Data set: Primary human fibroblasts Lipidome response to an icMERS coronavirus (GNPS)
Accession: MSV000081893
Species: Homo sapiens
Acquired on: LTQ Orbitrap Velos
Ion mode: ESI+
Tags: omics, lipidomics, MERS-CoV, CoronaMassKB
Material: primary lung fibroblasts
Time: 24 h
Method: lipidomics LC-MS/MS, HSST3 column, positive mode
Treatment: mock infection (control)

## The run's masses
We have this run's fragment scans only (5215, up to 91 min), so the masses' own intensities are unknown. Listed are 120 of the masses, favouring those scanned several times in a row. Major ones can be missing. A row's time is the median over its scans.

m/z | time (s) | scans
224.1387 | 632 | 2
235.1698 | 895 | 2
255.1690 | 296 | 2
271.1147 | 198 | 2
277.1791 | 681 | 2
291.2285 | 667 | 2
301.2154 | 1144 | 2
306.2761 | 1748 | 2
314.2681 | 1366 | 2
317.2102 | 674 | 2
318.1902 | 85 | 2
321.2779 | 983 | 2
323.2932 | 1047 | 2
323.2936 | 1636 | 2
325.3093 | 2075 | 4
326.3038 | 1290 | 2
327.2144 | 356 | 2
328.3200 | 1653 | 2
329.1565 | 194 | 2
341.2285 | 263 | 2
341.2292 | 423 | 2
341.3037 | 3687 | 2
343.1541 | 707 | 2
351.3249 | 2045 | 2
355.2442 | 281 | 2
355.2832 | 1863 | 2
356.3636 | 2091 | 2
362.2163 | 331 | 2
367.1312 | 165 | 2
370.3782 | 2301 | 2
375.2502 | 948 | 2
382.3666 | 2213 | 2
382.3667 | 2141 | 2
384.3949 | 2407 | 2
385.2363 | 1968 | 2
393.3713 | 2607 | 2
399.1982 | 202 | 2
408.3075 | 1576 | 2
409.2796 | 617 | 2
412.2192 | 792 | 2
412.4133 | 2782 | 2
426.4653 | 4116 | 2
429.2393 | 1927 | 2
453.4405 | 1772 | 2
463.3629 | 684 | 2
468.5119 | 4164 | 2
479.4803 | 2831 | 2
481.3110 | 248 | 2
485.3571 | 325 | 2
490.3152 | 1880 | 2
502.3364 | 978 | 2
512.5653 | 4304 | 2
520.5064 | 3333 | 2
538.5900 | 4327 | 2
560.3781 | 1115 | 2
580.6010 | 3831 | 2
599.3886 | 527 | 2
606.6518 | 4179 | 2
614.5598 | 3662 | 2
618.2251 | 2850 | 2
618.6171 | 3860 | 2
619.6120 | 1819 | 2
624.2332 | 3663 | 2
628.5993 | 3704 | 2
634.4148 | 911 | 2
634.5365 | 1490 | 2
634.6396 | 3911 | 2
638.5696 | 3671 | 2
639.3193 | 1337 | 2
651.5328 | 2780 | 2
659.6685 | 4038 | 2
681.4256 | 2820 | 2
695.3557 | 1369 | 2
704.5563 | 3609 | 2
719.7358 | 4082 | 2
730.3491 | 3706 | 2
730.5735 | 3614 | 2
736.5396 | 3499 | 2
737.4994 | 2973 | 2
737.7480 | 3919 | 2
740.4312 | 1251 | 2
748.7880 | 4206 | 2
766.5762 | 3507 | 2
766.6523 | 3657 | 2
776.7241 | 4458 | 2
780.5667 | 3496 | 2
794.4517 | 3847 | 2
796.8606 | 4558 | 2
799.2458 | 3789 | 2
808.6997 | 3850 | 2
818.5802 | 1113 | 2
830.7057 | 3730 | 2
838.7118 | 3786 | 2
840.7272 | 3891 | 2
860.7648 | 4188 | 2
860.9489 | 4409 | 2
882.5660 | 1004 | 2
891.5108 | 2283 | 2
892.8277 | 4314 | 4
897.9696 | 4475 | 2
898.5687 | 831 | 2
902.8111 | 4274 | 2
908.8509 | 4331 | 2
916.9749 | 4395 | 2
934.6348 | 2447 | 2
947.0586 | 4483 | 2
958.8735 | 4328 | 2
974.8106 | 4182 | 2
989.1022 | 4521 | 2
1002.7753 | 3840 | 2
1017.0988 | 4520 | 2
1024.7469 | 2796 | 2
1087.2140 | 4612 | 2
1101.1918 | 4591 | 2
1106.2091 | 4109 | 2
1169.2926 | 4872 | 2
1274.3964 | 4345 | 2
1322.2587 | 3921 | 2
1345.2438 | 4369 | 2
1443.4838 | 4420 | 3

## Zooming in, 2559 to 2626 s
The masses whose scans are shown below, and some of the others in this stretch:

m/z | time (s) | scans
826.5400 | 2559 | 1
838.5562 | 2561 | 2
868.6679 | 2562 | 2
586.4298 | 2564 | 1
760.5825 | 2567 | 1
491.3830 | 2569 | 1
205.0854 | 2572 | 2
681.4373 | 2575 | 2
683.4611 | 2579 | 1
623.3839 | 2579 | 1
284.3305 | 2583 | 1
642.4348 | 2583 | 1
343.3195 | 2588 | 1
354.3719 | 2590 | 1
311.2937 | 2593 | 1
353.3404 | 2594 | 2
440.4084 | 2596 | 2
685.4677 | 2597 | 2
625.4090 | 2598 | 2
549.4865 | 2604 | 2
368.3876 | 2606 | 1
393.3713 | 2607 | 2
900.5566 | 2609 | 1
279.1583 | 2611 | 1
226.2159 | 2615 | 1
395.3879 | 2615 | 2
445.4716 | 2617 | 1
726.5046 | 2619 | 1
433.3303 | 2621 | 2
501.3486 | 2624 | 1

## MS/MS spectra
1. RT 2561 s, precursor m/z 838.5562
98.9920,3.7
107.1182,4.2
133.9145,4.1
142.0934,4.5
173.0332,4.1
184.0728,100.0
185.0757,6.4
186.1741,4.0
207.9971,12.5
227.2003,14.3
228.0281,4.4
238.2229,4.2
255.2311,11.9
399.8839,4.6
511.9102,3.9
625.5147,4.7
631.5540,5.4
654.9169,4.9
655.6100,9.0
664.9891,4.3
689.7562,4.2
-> Ion formula probably C46H81NO10P+. Estimated probability 0.79. Class: Glycerophospholipids.
Peaks:
184.0728 = C5H15NO4P+
227.2003 = C14H27O2+
255.2311 = C16H31O2+

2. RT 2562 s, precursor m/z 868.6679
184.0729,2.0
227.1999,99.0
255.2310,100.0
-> Likely formula C46H90O13 ([M+NH4]+, ion C46H94NO13+). Estimated probability 0.93. Class: Glycerolipids.
Possible structures for C46H90O13 [M+NH4]+ (probability):
CCCCCCCCCCCCCC(=O)OCCOCCOCCOCCOCCOCCOCCOCCOCCOCCOC(=O)CCCCCCCCCCC (in silico) 0.22
other 0.78
Peaks:
227.1999 = C14H27O2+
255.2310 = C16H31O2+

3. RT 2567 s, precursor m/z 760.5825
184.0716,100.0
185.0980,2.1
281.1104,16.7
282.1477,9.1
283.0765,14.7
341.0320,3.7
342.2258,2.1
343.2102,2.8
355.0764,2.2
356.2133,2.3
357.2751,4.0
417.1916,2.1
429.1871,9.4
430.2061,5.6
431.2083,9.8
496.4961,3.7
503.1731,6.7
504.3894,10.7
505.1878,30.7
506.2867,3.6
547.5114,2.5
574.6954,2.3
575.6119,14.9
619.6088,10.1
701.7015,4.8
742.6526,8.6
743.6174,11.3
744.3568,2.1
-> Level 3: PC 34:1 | C42H82NO8P | [M+H]+.
Peaks:
282.1477 = C18H20NO2+
575.6119 = C40H79O+

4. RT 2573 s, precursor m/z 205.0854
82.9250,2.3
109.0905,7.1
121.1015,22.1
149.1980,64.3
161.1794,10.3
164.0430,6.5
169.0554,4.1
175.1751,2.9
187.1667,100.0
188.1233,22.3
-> Ion formula probably C12H13O3+. A better scan would help confirm this. Some main peaks are unassigned, so the spectrum may be mixed.

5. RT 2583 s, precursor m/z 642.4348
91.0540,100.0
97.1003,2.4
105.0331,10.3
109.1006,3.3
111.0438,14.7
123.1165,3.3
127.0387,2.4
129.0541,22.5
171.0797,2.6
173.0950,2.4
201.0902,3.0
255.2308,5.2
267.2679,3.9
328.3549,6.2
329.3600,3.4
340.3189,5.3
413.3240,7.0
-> Likely formula C38H56O7 ([M+NH4]+, ion C38H60NO7+). Estimated probability 0.95.
Possible structures for C38H56O7 [M+NH4]+ (probability):
CCCCCCCCCCCCCCCCCC(=O)OCC(O)C1OC(c2ccccc2)OC2COC(c3ccccc3)OC21 0.07
CC(C)CCCCCCCCCCCCCCC(=O)OCC(O)C1OC(c2ccccc2)OC2COC(c3ccccc3)OC21 0.04
other 0.89
Peaks:
91.0540 = C7H7+
105.0331 = C7H5O+
111.0438 = C6H7O2+
129.0541 = C6H9O3+
255.2308 = C16H31O2+
328.3549 = C21H46NO+
340.3189 = C21H42NO2+
413.3240 = C24H45O5+

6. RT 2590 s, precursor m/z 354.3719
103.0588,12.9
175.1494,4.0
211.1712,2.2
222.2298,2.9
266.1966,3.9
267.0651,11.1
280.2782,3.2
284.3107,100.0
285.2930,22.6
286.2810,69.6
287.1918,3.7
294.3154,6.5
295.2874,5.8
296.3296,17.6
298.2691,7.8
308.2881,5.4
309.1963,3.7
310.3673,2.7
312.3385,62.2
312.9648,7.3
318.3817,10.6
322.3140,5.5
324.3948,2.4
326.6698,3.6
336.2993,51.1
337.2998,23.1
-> The ion is C23H48NO+. A better scan would help confirm this.

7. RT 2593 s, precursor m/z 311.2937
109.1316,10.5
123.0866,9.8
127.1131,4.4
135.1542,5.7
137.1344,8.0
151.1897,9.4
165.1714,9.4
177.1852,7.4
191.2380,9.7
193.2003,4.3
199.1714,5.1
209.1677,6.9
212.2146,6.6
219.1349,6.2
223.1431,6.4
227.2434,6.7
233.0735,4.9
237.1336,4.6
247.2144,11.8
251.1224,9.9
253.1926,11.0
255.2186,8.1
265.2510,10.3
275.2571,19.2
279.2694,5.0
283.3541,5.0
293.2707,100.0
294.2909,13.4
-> Ion formula probably C20H39O2+.

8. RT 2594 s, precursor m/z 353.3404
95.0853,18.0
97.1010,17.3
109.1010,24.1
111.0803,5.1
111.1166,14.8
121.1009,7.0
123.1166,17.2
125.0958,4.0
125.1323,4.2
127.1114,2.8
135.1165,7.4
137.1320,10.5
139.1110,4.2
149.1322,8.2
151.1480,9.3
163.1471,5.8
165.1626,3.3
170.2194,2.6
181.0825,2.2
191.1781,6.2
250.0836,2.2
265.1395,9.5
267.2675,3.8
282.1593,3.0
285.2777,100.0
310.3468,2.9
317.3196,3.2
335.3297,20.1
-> Likely formula C23H44O2 ([M+H]+, ion C23H45O2+). Estimated probability 0.82.
Peaks:
95.0853 = C7H11+
97.1010 = C7H13+
109.1010 = C8H13+
111.0803 = C7H11O+
111.1166 = C8H15+
121.1009 = C9H13+
123.1166 = C9H15+
125.1323 = C9H17+
135.1165 = C10H15+
137.1320 = C10H17+
139.1110 = C9H15O+
149.1322 = C11H17+
151.1480 = C11H19+
163.1471 = C12H19+
191.1781 = C14H23+
285.2777 = C18H37O2+
335.3297 = C23H43O+

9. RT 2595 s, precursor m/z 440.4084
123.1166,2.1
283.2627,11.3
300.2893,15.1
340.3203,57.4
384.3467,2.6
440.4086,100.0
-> Likely formula C27H53NO3 ([M+H]+, ion C27H54NO3+). Estimated probability 0.94.
Possible structures for C27H53NO3 [M+H]+ (probability):
CCCCCCCCCCCCCCCC(=O)OCCN1C(C)(C)CC(O)CC1(C)C (in silico) 0.20
other 0.80
Peaks:
283.2627 = C18H35O2+
300.2893 = C18H38NO2+
340.3203 = C21H42NO2+
384.3467 = C23H46NO3+
440.4086 = C27H54NO3+ precursor

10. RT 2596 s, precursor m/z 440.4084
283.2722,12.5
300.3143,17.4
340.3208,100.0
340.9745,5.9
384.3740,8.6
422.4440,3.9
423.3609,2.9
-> Ion formula probably C27H54NO3+. Estimated probability 0.81.
Peaks:
340.3208 = C21H42NO2+

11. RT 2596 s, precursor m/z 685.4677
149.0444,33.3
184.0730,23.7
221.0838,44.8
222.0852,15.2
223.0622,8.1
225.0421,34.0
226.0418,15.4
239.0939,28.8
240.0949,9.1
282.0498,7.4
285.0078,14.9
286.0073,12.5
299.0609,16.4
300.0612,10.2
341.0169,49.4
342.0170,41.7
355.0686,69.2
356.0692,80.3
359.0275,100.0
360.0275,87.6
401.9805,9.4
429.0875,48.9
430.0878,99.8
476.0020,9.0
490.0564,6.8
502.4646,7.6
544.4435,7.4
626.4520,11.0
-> Likely siloxane background ion. Estimated probability 0.95.

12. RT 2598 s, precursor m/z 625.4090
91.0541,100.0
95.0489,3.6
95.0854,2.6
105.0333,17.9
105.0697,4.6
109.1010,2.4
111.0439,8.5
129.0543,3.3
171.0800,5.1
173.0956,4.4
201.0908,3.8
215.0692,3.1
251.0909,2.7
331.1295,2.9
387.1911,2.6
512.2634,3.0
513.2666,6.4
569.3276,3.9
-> Low-mass fragments fit 111.0439 C6H7O2+, 91.0541 C7H7+. Often a marker: 91.0541 (benzyl or tropylium); isomers are possible. Formula candidates: C38H57O7+ 0.31.

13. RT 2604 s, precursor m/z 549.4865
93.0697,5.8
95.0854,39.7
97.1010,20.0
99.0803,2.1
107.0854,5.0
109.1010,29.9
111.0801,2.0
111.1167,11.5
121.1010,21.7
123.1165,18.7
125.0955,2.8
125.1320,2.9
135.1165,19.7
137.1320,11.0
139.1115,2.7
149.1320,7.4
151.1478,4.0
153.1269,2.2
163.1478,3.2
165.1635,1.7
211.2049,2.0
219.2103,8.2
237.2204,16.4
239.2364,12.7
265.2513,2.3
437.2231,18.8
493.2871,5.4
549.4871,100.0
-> Likely formula C35H66O5 ([M+H-H2O]+, ion C35H65O4+). Estimated probability 0.91. Class: Glycerolipids.
Peaks:
93.0697 = C7H9+
95.0854 = C7H11+
97.1010 = C7H13+
99.0803 = C6H11O+
107.0854 = C8H11+
109.1010 = C8H13+
111.0801 = C7H11O+
111.1167 = C8H15+
121.1010 = C9H13+
123.1165 = C9H15+
125.0955 = C8H13O+
125.1320 = C9H17+
135.1165 = C10H15+
137.1320 = C10H17+
139.1115 = C9H15O+
149.1320 = C11H17+
151.1478 = C11H19+
153.1269 = C10H17O+
163.1478 = C12H19+
165.1635 = C12H21+
211.2049 = C14H27O+
219.2103 = C16H27+
237.2204 = C16H29O+
239.2364 = C16H31O+
265.2513 = C18H33O+
549.4871 = C35H65O4+ precursor

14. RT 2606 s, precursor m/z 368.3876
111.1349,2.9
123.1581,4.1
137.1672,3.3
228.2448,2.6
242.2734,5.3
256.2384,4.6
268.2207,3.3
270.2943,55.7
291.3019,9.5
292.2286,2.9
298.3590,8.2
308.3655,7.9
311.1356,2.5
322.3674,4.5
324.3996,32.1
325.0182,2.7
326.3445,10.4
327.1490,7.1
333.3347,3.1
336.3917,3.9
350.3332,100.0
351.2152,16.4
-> The ion is C24H50NO+. A better scan would help confirm this.

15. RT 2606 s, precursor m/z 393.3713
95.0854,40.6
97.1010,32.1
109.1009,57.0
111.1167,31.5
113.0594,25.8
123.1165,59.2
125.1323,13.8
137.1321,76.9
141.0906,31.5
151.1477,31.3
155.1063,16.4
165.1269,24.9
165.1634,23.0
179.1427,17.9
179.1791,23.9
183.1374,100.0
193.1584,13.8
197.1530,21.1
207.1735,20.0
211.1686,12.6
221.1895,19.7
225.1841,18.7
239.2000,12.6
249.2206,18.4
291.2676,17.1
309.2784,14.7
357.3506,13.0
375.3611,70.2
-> Ion formula probably C26H49O2+. Estimated probability 0.82.
Peaks:
95.0854 = C7H11+
97.1010 = C7H13+
109.1009 = C8H13+
111.1167 = C8H15+
113.0594 = C6H9O2+
123.1165 = C9H15+
125.1323 = C9H17+
137.1321 = C10H17+
141.0906 = C8H13O2+
151.1477 = C11H19+
155.1063 = C9H15O2+
165.1269 = C11H17O+
165.1634 = C12H21+
179.1427 = C12H19O+
179.1791 = C13H23+
183.1374 = C11H19O2+
193.1584 = C13H21O+
197.1530 = C12H21O2+
207.1735 = C14H23O+
211.1686 = C13H23O2+
221.1895 = C15H25O+
225.1841 = C14H25O2+
239.2000 = C15H27O2+
249.2206 = C17H29O+
291.2676 = C20H35O+
309.2784 = C20H37O2+
357.3506 = C26H45+
375.3611 = C26H47O+

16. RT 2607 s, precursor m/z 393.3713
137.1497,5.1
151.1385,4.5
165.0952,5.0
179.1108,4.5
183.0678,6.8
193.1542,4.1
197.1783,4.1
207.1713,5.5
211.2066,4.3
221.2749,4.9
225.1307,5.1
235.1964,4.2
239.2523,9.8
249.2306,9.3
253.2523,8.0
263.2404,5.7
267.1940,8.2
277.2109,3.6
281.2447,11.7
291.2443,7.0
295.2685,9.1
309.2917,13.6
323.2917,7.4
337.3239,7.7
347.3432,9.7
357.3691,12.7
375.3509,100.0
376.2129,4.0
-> Ion formula probably C26H49O2+. A better scan would help confirm this. Some main peaks are unassigned, so the spectrum may be mixed.

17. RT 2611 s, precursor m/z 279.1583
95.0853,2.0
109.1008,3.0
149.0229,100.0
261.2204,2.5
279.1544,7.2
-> [M+H]+ of Dibutyl phthalate (C16H22O4); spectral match. CCCCOC(=O)c1ccccc1C(=O)OCCCC Isomers are not excluded. (Benzenoids / Benzene and substituted derivatives).
Peaks:
95.0853 = C7H11+
109.1008 = C8H13+
149.0229 = C8H5O3+

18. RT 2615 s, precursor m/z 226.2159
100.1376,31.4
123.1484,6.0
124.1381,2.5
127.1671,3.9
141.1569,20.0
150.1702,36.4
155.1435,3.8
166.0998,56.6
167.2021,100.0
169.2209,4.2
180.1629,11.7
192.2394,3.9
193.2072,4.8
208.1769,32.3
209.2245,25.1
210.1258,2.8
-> Ion formula probably C14H28NO+. A better scan would help confirm this. Some main peaks are unassigned, so the spectrum may be mixed.

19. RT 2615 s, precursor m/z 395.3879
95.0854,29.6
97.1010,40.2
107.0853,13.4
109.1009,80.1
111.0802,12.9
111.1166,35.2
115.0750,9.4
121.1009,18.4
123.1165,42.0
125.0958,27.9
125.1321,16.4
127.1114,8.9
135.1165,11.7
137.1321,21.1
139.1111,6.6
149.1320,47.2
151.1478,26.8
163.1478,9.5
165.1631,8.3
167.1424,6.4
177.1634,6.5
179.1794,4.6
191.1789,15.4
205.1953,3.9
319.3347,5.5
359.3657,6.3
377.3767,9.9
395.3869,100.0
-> Likely formula C26H50O2 ([M+H]+, ion C26H51O2+). Estimated probability 0.77.
Peaks:
95.0854 = C7H11+
97.1010 = C7H13+
107.0853 = C8H11+
109.1009 = C8H13+
111.0802 = C7H11O+
111.1166 = C8H15+
115.0750 = C6H11O2+
121.1009 = C9H13+
123.1165 = C9H15+
125.0958 = C8H13O+
125.1321 = C9H17+
127.1114 = C8H15O+
135.1165 = C10H15+
137.1321 = C10H17+
139.1111 = C9H15O+
149.1320 = C11H17+
151.1478 = C11H19+
163.1478 = C12H19+
165.1631 = C12H21+
167.1424 = C11H19O+
177.1634 = C13H21+
179.1794 = C13H23+
191.1789 = C14H23+
205.1953 = C15H25+
319.3347 = C23H43+
359.3657 = C26H47+
377.3767 = C26H49O+
395.3869 = C26H51O2+ precursor

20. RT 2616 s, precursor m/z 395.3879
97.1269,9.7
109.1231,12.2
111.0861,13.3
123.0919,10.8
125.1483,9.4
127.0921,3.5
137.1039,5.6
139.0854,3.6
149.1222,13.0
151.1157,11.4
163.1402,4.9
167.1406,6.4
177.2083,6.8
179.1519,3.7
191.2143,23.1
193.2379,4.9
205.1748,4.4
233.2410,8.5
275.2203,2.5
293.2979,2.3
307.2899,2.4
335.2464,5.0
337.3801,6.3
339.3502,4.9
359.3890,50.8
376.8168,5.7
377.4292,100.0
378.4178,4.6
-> The ion is C26H51O2+. A better scan would help confirm this. Some main peaks are unassigned, so the spectrum may be mixed.

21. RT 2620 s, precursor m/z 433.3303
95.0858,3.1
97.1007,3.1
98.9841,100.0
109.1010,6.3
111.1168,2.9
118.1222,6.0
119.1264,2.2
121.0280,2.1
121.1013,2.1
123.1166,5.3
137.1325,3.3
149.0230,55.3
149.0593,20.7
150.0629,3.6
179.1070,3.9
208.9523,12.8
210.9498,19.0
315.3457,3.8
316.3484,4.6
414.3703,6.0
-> Ion formula probably C27H45O4+. Some main peaks are unassigned, so the spectrum may be mixed.

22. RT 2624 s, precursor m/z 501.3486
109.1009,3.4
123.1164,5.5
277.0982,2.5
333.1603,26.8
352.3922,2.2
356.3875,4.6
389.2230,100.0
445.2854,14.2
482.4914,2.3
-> Likely formula C31H49O3P ([M+H]+, ion C31H50O3P+). Estimated probability 0.96. Class: Benzene and substituted derivatives.
Peaks:
123.1164 = C9H15+
333.1603 = C19H26O3P+
389.2230 = C23H34O3P+
445.2854 = C27H42O3P+

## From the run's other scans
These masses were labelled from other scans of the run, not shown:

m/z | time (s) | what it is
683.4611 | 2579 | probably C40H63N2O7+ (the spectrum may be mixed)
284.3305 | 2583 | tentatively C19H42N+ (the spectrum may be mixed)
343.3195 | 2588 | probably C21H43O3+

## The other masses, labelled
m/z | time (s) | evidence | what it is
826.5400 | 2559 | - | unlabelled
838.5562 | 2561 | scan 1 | tentatively C46H81NO10P+
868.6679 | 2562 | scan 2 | probably C46H90O13 [M+NH4]+
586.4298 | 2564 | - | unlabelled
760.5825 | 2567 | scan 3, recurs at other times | PC 34:1, C42H82NO8P [M+H]+ (perhaps background, or a peak's tail)
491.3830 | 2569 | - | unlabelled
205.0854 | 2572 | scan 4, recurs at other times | tentatively C12H13O3+ (the spectrum may be mixed) (perhaps background, or a peak's tail)
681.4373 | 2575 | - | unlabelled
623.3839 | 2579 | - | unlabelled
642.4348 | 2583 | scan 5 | probably C38H56O7 [M+NH4]+
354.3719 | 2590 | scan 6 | probably C23H48NO+
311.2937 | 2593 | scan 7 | tentatively C20H39O2+
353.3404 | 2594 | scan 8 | probably C23H44O2 [M+H]+
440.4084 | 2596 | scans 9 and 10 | probably C27H53NO3 [M+H]+
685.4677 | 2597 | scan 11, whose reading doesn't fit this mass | unlabelled
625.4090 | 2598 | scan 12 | unlabelled
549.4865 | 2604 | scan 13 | probably C35H66O5 [M+H-H2O]+
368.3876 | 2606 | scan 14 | probably C24H50NO+
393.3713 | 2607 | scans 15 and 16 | tentatively C26H49O2+
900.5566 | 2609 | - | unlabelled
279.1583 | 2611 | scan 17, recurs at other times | putatively Dibutyl phthalate or an isomer, C16H22O4 [M+H]+, usually a lab contaminant (perhaps background, or a peak's tail)
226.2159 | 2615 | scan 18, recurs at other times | tentatively C14H28NO+ (the spectrum may be mixed) (perhaps background, or a peak's tail)
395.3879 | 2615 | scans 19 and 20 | probably C26H50O2 [M+H]+
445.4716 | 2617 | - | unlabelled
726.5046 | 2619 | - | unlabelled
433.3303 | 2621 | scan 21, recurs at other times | tentatively C27H45O4+ (the spectrum may be mixed) (perhaps background, or a peak's tail)
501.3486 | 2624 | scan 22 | probably C31H49O3P [M+H]+